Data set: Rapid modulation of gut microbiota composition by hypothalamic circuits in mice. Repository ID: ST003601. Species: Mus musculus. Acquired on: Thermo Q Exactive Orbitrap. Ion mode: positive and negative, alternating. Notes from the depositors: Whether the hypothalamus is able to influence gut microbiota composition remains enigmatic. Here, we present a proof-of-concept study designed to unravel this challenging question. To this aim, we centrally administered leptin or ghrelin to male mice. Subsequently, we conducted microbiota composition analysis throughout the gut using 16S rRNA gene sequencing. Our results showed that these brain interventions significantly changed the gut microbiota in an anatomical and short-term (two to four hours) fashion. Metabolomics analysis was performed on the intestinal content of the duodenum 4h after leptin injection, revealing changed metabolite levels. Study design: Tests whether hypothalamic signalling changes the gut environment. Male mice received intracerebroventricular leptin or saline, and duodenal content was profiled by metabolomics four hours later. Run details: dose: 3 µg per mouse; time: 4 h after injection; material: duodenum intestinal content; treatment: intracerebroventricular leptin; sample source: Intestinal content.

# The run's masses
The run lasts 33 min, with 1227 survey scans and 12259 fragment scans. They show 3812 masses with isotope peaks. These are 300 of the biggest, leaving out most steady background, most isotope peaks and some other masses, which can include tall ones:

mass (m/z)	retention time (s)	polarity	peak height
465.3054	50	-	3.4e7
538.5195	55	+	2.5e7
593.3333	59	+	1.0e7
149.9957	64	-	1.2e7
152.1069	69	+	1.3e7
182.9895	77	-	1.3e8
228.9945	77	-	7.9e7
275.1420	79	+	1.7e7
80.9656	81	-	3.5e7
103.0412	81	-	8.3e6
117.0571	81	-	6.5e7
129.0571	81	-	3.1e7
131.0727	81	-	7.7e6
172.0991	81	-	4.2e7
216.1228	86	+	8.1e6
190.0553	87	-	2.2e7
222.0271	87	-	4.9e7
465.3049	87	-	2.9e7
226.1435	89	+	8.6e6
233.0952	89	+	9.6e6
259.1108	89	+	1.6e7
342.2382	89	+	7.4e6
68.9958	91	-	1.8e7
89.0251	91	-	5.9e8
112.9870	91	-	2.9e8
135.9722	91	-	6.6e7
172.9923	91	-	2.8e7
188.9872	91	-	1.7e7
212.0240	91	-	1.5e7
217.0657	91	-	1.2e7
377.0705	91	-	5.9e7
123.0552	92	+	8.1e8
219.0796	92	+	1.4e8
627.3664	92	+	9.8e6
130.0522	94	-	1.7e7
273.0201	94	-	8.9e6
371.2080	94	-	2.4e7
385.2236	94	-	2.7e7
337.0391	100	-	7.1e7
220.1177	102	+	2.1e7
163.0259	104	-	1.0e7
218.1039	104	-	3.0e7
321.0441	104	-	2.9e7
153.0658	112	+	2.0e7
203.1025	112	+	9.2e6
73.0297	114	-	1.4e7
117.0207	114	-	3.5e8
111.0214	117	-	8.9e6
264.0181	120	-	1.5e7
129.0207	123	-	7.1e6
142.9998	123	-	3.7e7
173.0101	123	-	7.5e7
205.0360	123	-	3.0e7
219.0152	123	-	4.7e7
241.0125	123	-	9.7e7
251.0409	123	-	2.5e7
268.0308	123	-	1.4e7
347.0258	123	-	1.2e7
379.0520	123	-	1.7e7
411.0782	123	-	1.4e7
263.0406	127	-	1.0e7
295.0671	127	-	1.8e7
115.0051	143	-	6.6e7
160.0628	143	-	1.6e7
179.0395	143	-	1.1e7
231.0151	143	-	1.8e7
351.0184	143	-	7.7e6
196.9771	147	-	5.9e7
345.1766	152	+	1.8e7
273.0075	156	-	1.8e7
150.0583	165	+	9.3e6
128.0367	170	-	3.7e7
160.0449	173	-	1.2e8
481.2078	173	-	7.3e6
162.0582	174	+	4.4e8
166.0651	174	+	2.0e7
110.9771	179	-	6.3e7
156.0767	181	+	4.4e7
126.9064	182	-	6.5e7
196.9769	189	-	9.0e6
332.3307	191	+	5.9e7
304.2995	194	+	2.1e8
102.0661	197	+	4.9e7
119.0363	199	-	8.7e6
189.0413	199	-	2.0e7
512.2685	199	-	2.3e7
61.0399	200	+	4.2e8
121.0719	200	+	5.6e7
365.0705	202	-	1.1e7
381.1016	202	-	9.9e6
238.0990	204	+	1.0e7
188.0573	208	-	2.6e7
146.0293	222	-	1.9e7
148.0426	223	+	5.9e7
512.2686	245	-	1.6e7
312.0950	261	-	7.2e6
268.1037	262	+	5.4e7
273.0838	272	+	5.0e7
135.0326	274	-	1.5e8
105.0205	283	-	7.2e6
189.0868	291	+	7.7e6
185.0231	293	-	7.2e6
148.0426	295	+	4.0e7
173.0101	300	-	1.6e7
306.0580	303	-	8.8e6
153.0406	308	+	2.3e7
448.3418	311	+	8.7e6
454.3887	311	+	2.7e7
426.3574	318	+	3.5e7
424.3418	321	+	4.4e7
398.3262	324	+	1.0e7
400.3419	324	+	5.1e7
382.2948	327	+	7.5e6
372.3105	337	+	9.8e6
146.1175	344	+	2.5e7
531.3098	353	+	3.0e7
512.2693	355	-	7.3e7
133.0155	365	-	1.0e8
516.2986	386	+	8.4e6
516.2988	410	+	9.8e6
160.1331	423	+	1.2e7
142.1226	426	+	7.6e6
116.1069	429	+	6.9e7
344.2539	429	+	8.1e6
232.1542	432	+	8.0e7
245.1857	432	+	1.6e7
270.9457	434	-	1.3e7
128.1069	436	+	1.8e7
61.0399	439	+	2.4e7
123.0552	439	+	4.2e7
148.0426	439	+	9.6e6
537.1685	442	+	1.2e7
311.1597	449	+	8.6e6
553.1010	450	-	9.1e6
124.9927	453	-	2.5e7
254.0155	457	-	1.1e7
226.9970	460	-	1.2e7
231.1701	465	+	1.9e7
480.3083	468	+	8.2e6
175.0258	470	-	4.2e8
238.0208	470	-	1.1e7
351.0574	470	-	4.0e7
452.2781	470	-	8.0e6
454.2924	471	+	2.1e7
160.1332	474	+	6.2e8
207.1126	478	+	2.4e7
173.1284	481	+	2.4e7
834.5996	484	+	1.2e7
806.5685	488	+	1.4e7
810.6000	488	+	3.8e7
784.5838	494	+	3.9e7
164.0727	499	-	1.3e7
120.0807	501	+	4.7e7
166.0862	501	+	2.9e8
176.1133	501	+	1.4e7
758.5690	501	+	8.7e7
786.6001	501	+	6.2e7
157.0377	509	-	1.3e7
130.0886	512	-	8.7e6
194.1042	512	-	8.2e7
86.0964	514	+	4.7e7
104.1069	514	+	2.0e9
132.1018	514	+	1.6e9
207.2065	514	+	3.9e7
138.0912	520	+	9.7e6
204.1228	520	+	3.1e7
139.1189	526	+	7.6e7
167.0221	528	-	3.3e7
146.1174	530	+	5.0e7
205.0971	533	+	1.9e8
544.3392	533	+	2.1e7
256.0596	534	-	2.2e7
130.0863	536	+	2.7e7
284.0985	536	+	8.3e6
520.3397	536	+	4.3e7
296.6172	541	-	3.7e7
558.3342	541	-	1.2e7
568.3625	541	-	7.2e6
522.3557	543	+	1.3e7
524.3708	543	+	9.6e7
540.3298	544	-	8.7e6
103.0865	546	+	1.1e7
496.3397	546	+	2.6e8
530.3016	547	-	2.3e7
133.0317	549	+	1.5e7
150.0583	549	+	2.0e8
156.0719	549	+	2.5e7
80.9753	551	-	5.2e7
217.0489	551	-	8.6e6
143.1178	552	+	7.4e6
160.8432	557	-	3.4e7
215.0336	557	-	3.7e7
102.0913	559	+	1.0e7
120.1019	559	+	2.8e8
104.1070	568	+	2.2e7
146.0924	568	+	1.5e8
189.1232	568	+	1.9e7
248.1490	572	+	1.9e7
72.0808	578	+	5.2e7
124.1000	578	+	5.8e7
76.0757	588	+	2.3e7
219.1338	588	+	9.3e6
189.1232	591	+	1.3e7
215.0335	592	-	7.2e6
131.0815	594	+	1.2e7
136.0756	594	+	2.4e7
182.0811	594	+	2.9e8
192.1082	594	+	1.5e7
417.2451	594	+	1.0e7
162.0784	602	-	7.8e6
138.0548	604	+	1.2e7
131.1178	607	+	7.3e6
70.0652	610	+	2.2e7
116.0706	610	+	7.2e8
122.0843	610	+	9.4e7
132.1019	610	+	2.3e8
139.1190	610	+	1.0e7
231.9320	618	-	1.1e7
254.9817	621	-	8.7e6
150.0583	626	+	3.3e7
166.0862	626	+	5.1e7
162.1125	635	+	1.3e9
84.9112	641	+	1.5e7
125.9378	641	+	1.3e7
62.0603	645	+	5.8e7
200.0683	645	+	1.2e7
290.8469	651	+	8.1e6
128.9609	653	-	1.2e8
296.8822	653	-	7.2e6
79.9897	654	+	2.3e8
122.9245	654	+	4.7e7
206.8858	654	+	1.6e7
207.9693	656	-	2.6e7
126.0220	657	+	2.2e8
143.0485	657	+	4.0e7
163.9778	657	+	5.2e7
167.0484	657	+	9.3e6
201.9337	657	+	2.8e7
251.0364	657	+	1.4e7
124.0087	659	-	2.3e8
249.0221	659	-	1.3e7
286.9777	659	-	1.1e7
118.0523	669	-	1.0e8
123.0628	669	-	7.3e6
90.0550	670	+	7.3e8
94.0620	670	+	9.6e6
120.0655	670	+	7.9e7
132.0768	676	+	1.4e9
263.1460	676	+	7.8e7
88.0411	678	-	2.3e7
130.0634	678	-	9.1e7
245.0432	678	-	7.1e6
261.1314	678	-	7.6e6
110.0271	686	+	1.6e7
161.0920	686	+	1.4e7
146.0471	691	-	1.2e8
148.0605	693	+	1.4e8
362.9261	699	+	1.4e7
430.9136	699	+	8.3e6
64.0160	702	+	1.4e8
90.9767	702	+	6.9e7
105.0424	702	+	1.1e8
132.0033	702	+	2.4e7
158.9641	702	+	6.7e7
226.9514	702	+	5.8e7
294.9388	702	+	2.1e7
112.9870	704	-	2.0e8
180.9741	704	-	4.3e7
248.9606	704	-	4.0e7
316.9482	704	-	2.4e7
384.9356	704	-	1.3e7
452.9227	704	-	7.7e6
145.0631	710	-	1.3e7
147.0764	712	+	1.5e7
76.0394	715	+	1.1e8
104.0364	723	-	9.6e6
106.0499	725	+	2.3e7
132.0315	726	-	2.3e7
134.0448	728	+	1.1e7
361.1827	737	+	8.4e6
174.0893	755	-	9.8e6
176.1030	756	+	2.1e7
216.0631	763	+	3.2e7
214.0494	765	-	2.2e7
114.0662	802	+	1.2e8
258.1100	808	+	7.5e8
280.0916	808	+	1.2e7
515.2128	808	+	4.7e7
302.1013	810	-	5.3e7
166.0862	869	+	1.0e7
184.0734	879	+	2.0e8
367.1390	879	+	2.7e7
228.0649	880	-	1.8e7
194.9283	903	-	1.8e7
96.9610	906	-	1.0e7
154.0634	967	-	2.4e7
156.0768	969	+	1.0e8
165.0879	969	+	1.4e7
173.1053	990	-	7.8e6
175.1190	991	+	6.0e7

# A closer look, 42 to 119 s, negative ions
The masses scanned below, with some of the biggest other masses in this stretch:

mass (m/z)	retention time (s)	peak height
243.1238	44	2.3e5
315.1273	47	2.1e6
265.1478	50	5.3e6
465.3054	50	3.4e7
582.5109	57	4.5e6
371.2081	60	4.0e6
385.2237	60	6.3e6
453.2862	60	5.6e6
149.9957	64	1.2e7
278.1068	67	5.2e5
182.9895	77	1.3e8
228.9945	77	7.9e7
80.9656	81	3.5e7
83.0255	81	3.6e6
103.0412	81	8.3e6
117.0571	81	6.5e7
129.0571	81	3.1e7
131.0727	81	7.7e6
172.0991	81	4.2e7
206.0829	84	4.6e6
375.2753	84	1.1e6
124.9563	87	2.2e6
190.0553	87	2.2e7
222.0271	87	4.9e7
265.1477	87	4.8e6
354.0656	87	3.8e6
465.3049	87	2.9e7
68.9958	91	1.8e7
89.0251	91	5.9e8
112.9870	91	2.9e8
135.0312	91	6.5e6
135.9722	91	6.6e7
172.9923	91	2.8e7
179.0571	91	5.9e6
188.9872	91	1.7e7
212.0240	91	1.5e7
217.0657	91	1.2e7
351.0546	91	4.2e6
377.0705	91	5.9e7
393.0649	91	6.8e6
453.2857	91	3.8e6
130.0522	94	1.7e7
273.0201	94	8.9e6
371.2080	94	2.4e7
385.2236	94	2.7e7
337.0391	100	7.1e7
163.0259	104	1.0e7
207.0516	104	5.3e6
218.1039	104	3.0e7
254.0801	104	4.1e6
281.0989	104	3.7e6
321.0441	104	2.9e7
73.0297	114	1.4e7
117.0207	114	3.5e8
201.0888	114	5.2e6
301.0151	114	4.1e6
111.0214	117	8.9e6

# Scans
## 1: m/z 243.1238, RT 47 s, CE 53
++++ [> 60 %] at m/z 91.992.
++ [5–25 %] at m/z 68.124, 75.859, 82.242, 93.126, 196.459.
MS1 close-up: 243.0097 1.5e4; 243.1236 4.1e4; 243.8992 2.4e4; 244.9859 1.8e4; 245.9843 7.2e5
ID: Best ion formula, uncertain: C12H19O5-. A better scan would help confirm this. Some main peaks are unassigned, so the spectrum may be mixed.

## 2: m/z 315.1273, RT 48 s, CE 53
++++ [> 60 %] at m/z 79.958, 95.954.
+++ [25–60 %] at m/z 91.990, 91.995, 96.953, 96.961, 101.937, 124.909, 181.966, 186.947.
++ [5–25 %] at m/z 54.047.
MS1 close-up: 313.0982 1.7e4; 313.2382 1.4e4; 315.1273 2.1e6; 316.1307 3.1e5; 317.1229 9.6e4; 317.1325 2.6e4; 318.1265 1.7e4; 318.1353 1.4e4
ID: Ion formula C15H23O5S-; adduct and structure open. A better scan would help confirm this.

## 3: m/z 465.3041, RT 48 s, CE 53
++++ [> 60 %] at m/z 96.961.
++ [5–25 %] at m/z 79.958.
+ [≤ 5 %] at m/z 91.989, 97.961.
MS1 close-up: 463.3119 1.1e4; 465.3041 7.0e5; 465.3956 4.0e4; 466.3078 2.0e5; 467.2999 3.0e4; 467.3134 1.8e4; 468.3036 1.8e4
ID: [M-H]- of C27H46O4S; probably cholesterol sulfate, CC(C)CCCC(C)C1CCC2C3CC=C4CC(OS(=O)(=O)O)CCC4(C)C3CCC12C or a near isomer. (p = 0.79). Likely class: Steroids and steroid derivatives. A better scan would help confirm this.
Chance of each structure for C27H46O4S [M-H]-: 0.46 cholesterol sulfate, CC(C)CCCC(C)C1CCC2C3CC=C4CC(OS(=O)(=O)O)CCC4(C)C3CCC12C | 0.54 none of these
Annotated peaks: 96.961 HO4S-

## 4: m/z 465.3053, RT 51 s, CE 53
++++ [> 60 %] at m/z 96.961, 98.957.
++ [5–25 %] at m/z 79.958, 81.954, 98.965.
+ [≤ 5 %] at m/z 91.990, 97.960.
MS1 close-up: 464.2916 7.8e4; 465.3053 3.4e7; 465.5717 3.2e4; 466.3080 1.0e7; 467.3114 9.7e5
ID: Best ion formula, uncertain: C27H45O4S-. Some main peaks are unassigned, so the spectrum may be mixed.

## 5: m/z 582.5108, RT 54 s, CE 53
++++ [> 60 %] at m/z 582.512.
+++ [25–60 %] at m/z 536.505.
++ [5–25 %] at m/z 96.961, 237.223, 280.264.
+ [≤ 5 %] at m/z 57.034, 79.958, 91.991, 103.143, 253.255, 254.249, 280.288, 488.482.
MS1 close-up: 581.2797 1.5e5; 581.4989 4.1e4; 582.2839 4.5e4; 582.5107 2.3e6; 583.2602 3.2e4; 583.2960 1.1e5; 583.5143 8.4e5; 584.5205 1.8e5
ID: Ion formula C35H68NO5-; adduct and structure open. (p = 1.00). Likely class: Sphingolipids.
Annotated peaks: 57.034 C3H5O- | 237.223 C16H29O- | 254.249 C16H32NO- | 280.264 C18H34NO- | 536.505 C34H66NO3- loss of CH2O2 | 582.512 precursor

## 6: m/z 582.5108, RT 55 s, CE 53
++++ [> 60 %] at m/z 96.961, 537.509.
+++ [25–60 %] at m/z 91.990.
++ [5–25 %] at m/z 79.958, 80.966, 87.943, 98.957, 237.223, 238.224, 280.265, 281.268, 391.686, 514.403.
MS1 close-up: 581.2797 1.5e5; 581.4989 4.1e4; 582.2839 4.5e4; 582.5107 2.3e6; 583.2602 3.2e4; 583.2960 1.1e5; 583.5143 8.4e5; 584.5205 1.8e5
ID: Reads as inorganic or metal-containing ion. (p = 0.80)

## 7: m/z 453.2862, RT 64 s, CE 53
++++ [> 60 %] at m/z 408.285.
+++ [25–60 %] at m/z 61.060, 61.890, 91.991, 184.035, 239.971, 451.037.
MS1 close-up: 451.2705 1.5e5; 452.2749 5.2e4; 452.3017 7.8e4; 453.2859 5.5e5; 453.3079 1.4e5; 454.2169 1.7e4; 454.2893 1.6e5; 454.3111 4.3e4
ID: Ion formula C25H41O7-; adduct and structure open. A better scan would help confirm this. Some main peaks are unassigned, so the spectrum may be mixed.

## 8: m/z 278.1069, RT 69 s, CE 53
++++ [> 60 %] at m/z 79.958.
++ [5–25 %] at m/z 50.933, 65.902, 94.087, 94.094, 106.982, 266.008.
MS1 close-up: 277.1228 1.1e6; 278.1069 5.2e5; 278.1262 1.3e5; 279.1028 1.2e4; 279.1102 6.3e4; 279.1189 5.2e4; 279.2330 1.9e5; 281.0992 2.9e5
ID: Candidate ion formulas, none certain: C11H20NO5S-, score 0.22.

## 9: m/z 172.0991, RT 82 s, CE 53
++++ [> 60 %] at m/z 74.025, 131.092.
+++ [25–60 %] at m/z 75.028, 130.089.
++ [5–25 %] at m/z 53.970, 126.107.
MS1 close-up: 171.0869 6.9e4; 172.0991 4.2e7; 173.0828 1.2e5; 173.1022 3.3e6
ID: Neutral losses: C2H2O to 130.089. By mass alone: 74.025 C2H4NO2-. Possible markers: 74.025 (glycinate).

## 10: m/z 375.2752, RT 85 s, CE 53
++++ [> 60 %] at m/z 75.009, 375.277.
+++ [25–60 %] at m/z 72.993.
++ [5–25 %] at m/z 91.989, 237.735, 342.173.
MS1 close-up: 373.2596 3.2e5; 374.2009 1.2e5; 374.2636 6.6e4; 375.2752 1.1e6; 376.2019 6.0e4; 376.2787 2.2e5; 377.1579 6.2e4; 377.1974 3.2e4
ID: Ion formula C20H39O6-; adduct and structure open. (p = 0.91).
Annotated peaks: 72.993 C2HO3- | 75.009 C2H3O3- | 375.277 precursor

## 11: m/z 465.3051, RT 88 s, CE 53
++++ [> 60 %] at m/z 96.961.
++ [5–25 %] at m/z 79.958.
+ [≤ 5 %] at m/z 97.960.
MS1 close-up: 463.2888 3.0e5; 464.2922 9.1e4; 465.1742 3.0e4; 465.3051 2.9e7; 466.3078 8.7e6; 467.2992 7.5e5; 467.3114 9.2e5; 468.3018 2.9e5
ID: [M-H]- of C27H46O4S; probably cholesterol sulfate, CC(C)CCCC(C)C1CCC2C3CC=C4CC(OS(=O)(=O)O)CCC4(C)C3CCC12C or a near isomer. A better scan would help confirm this. (p = 0.79).
Chance of each structure for C27H46O4S [M-H]-: 0.46 cholesterol sulfate, CC(C)CCCC(C)C1CCC2C3CC=C4CC(OS(=O)(=O)O)CCC4(C)C3CCC12C | 0.54 none of these
Annotated peaks: 96.961 HO4S-

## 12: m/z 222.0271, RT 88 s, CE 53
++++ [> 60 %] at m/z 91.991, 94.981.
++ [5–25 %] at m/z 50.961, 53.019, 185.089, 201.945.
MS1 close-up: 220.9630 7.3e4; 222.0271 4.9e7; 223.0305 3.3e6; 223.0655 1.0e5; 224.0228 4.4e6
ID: Ion C7H12NO3S2-, likely [M-H]- of C7H13NO3S2; structure open. (p = 0.78). Likely class: Carboxylic acids and derivatives. A better scan would help confirm this.
Chance of each structure for C7H13NO3S2 [M-H]-: 0.39 2-acetamido-3-(methylsulfanylmethylsulfanyl)propanoic acid, CSCSCC(NC(C)=O)C(=O)O | 0.03 CCSSCC(NC(C)=O)C(=O)O (in silico) | 0.58 none of these
Annotated peaks: 94.981 CH3O3S-

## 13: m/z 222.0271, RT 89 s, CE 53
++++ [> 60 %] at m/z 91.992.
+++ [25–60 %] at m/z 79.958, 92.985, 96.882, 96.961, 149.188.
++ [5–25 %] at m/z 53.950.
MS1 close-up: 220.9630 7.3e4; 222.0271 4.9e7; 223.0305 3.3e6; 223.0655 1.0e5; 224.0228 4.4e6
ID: Reads as inorganic or metal-containing ion. (p = 0.80)

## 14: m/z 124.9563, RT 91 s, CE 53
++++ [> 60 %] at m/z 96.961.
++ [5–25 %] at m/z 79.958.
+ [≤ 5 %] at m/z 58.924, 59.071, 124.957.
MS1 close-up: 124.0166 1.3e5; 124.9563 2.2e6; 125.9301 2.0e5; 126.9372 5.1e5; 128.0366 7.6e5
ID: Best ion formula, uncertain: CH3O3P2-. (p = 0.51)

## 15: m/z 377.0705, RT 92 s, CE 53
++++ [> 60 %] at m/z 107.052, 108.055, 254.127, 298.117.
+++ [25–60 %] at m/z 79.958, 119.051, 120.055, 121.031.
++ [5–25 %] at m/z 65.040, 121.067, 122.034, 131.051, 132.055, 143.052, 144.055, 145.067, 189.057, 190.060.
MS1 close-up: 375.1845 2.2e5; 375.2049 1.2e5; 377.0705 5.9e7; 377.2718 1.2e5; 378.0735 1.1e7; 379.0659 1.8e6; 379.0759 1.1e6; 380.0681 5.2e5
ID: Ion C18H17O7S-, likely [M-H]- of C18H18O7S; structure open. Some main peaks are unassigned, so the spectrum may be mixed.

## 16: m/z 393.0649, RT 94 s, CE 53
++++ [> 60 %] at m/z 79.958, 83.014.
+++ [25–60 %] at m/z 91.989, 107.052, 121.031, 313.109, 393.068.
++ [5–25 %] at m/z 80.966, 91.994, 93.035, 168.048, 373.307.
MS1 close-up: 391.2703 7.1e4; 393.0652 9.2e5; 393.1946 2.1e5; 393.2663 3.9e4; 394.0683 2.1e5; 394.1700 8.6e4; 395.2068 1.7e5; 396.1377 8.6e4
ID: Ion C18H17O8S-, likely [M-H]- of C18H18O8S; structure open. (p = 0.98). Likely class: Furanoid lignans.
Annotated peaks: 80.966 HO3S- | 83.014 C4H3O2- | 93.035 C6H5O- | 313.109 C18H17O5- loss of SO3 | 393.068 precursor

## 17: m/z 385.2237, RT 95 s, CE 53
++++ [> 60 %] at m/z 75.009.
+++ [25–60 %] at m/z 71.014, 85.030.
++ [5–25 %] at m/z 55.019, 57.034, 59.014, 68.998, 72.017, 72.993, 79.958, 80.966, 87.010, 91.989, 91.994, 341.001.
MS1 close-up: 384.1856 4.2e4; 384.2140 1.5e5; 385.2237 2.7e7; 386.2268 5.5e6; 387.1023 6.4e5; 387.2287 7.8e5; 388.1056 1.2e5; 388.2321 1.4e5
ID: Best ion formula, uncertain: C20H33O7-. (p = 0.67).
Annotated peaks: 55.019 C3H3O- | 57.034 C3H5O- | 59.014 C2H3O2- | 68.998 C3HO2- | 71.014 C3H3O2- | 72.993 C2HO3- | 75.009 C2H3O3- | 85.030 C4H5O2- | 87.010 C3H3O3-

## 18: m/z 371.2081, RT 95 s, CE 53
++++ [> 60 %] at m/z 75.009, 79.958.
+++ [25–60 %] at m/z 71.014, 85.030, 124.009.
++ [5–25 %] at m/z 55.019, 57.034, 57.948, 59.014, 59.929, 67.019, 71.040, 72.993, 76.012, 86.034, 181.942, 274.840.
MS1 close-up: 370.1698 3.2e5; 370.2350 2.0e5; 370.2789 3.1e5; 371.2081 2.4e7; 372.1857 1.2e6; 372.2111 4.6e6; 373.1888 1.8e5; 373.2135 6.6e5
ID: Best ion formula, uncertain: C19H31O7-. A better scan would help confirm this. (p = 0.69).
Annotated peaks: 55.019 C3H3O- | 57.034 C3H5O- | 59.014 C2H3O2- | 67.019 C4H3O- | 71.014 C3H3O2- | 72.993 C2HO3- | 75.009 C2H3O3- | 85.030 C4H5O2-

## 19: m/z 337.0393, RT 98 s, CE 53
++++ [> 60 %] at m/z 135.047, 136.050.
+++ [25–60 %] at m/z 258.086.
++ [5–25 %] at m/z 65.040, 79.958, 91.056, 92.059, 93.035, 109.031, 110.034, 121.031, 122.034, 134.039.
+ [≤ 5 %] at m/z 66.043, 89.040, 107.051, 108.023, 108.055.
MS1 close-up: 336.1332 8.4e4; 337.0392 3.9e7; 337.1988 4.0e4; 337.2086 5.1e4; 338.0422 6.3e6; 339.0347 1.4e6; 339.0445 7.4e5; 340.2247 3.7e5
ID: Ion formula C15H13O7S-; adduct and structure open. A better scan would help confirm this. Some main peaks are unassigned, so the spectrum may be mixed.

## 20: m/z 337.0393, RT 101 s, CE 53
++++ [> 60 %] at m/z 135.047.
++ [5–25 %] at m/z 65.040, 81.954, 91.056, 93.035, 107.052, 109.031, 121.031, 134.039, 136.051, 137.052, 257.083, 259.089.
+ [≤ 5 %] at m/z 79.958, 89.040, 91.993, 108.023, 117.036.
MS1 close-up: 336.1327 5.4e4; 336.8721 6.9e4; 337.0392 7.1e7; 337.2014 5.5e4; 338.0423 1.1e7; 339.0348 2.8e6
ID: Ion C15H13O7S-, likely [M-H]- of C15H14O7S; structure open. Some main peaks are unassigned, so the spectrum may be mixed.

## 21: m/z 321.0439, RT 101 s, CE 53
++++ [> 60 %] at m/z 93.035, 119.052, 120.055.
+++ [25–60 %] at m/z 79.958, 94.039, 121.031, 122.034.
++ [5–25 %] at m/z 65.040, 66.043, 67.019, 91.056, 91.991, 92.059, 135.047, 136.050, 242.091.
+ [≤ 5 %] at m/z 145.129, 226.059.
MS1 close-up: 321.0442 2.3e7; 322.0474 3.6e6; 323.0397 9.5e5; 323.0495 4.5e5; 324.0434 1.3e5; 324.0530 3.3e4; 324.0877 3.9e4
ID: Ion C15H13O6S-, likely [M-H]- of C15H14O6S; structure open.

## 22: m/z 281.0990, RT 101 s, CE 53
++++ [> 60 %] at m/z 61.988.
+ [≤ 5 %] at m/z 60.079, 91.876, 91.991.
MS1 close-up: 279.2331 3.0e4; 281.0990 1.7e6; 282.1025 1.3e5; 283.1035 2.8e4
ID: Ion formula C9H17N2O8-; adduct and structure open. (p = 0.95)

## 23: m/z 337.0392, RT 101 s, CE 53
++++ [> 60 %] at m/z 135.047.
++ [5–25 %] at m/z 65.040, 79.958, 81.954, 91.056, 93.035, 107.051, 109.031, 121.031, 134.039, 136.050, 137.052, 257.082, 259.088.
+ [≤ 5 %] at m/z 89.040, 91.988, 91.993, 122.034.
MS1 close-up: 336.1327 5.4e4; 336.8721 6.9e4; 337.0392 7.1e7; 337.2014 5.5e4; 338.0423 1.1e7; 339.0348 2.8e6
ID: Ion C15H13O7S-, likely [M-H]- of C15H14O7S; structure open. Some main peaks are unassigned, so the spectrum may be mixed.

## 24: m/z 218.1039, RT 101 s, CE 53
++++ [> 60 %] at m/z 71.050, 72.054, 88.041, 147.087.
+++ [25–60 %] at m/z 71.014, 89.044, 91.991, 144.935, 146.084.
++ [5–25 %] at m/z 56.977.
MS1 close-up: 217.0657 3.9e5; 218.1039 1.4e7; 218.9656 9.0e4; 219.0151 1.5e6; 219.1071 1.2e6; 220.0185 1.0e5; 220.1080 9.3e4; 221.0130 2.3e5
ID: Likely pantothenic acid, CC(C)(CO)C(O)C(=O)NCCC(=O)O (C9H17NO5, [M-H]-).

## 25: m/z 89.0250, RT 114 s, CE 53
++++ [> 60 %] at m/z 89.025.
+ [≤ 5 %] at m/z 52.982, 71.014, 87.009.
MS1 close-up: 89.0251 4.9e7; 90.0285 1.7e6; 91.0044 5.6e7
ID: Best ion formula, uncertain: C3H5O3-. (p = 0.69).
Chance of each structure for C3H6O3 [M-H]-: 0.28 Dihydroxyacetone, O=C(CO)CO | 0.08 Lactic acid, CC(O)C(=O)O | 0.06 1,1-dihydroxypropan-2-one, CC(=O)C(O)O | 0.58 none of these
Annotated peaks: 71.014 C3H3O2- loss of H2O | 89.025 precursor

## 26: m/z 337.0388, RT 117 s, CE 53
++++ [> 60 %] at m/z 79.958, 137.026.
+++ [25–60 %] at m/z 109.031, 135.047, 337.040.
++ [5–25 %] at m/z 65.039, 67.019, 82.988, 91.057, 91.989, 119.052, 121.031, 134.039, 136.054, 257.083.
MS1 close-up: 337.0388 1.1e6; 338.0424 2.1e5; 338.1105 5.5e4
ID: Neutral losses: SO3 to 257.083. By mass alone: 67.019 C4H3O-, 65.039 C5H5-.

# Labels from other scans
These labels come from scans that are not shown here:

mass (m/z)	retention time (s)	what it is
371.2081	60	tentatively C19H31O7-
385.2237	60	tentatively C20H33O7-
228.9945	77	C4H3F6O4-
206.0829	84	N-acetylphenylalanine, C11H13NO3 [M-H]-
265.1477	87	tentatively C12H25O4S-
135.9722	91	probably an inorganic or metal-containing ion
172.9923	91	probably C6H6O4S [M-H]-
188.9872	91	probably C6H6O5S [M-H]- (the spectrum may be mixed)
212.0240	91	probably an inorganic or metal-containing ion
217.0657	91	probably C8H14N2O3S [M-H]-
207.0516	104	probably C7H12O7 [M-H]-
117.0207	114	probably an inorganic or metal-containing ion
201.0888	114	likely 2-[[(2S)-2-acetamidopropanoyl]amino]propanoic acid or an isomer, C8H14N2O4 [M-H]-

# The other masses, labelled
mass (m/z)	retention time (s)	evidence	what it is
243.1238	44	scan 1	tentatively C12H19O5- (the spectrum may be mixed)
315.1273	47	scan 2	probably C15H23O5S-
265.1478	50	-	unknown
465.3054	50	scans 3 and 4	likely cholesterol sulfate or an isomer, C27H46O4S [M-H]-
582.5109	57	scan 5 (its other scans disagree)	C35H68NO5-
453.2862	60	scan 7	probably C25H41O7- (the spectrum may be mixed)
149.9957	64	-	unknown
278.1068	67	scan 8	unknown
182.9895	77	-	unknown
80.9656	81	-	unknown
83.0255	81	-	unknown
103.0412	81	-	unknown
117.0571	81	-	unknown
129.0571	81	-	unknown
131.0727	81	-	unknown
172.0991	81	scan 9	unknown
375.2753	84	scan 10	C20H39O6-
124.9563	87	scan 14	tentatively CH3O3P2-
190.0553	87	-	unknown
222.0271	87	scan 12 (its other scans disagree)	probably C7H13NO3S2 [M-H]-
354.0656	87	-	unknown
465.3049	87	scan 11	likely cholesterol sulfate or an isomer, C27H46O4S [M-H]-
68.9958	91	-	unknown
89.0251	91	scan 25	tentatively C3H5O3-
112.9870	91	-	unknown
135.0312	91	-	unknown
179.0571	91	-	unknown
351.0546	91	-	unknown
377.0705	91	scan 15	probably C18H18O7S [M-H]- (the spectrum may be mixed)
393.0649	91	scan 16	probably C18H18O8S [M-H]-
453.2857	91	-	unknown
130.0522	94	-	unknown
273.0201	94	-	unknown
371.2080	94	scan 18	tentatively C19H31O7-
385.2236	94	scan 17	tentatively C20H33O7-
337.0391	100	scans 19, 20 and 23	probably C15H14O7S [M-H]- (the spectrum may be mixed)
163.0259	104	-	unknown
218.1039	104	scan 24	likely pantothenic acid, C9H17NO5 [M-H]-
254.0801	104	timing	probably [M+Cl]- of the molecule that gives 218.1039 (likely pantothenic acid)
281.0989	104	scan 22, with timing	probably [M+NO3]- of the molecule that gives 218.1039 (likely pantothenic acid)
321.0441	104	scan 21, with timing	probably C15H14O6S [M-H]-, though it may just be [M+CF3COO]- of the molecule that gives 207.0516 (C7H12O7)
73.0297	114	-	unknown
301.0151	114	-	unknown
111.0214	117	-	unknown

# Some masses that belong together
- At 104 s, 3 masses probably come from one molecule, likely pantothenic acid (C9H17NO5): 218.1039 [M-H]-, 254.0801 [M+Cl]- and 281.0989 [M+NO3]-.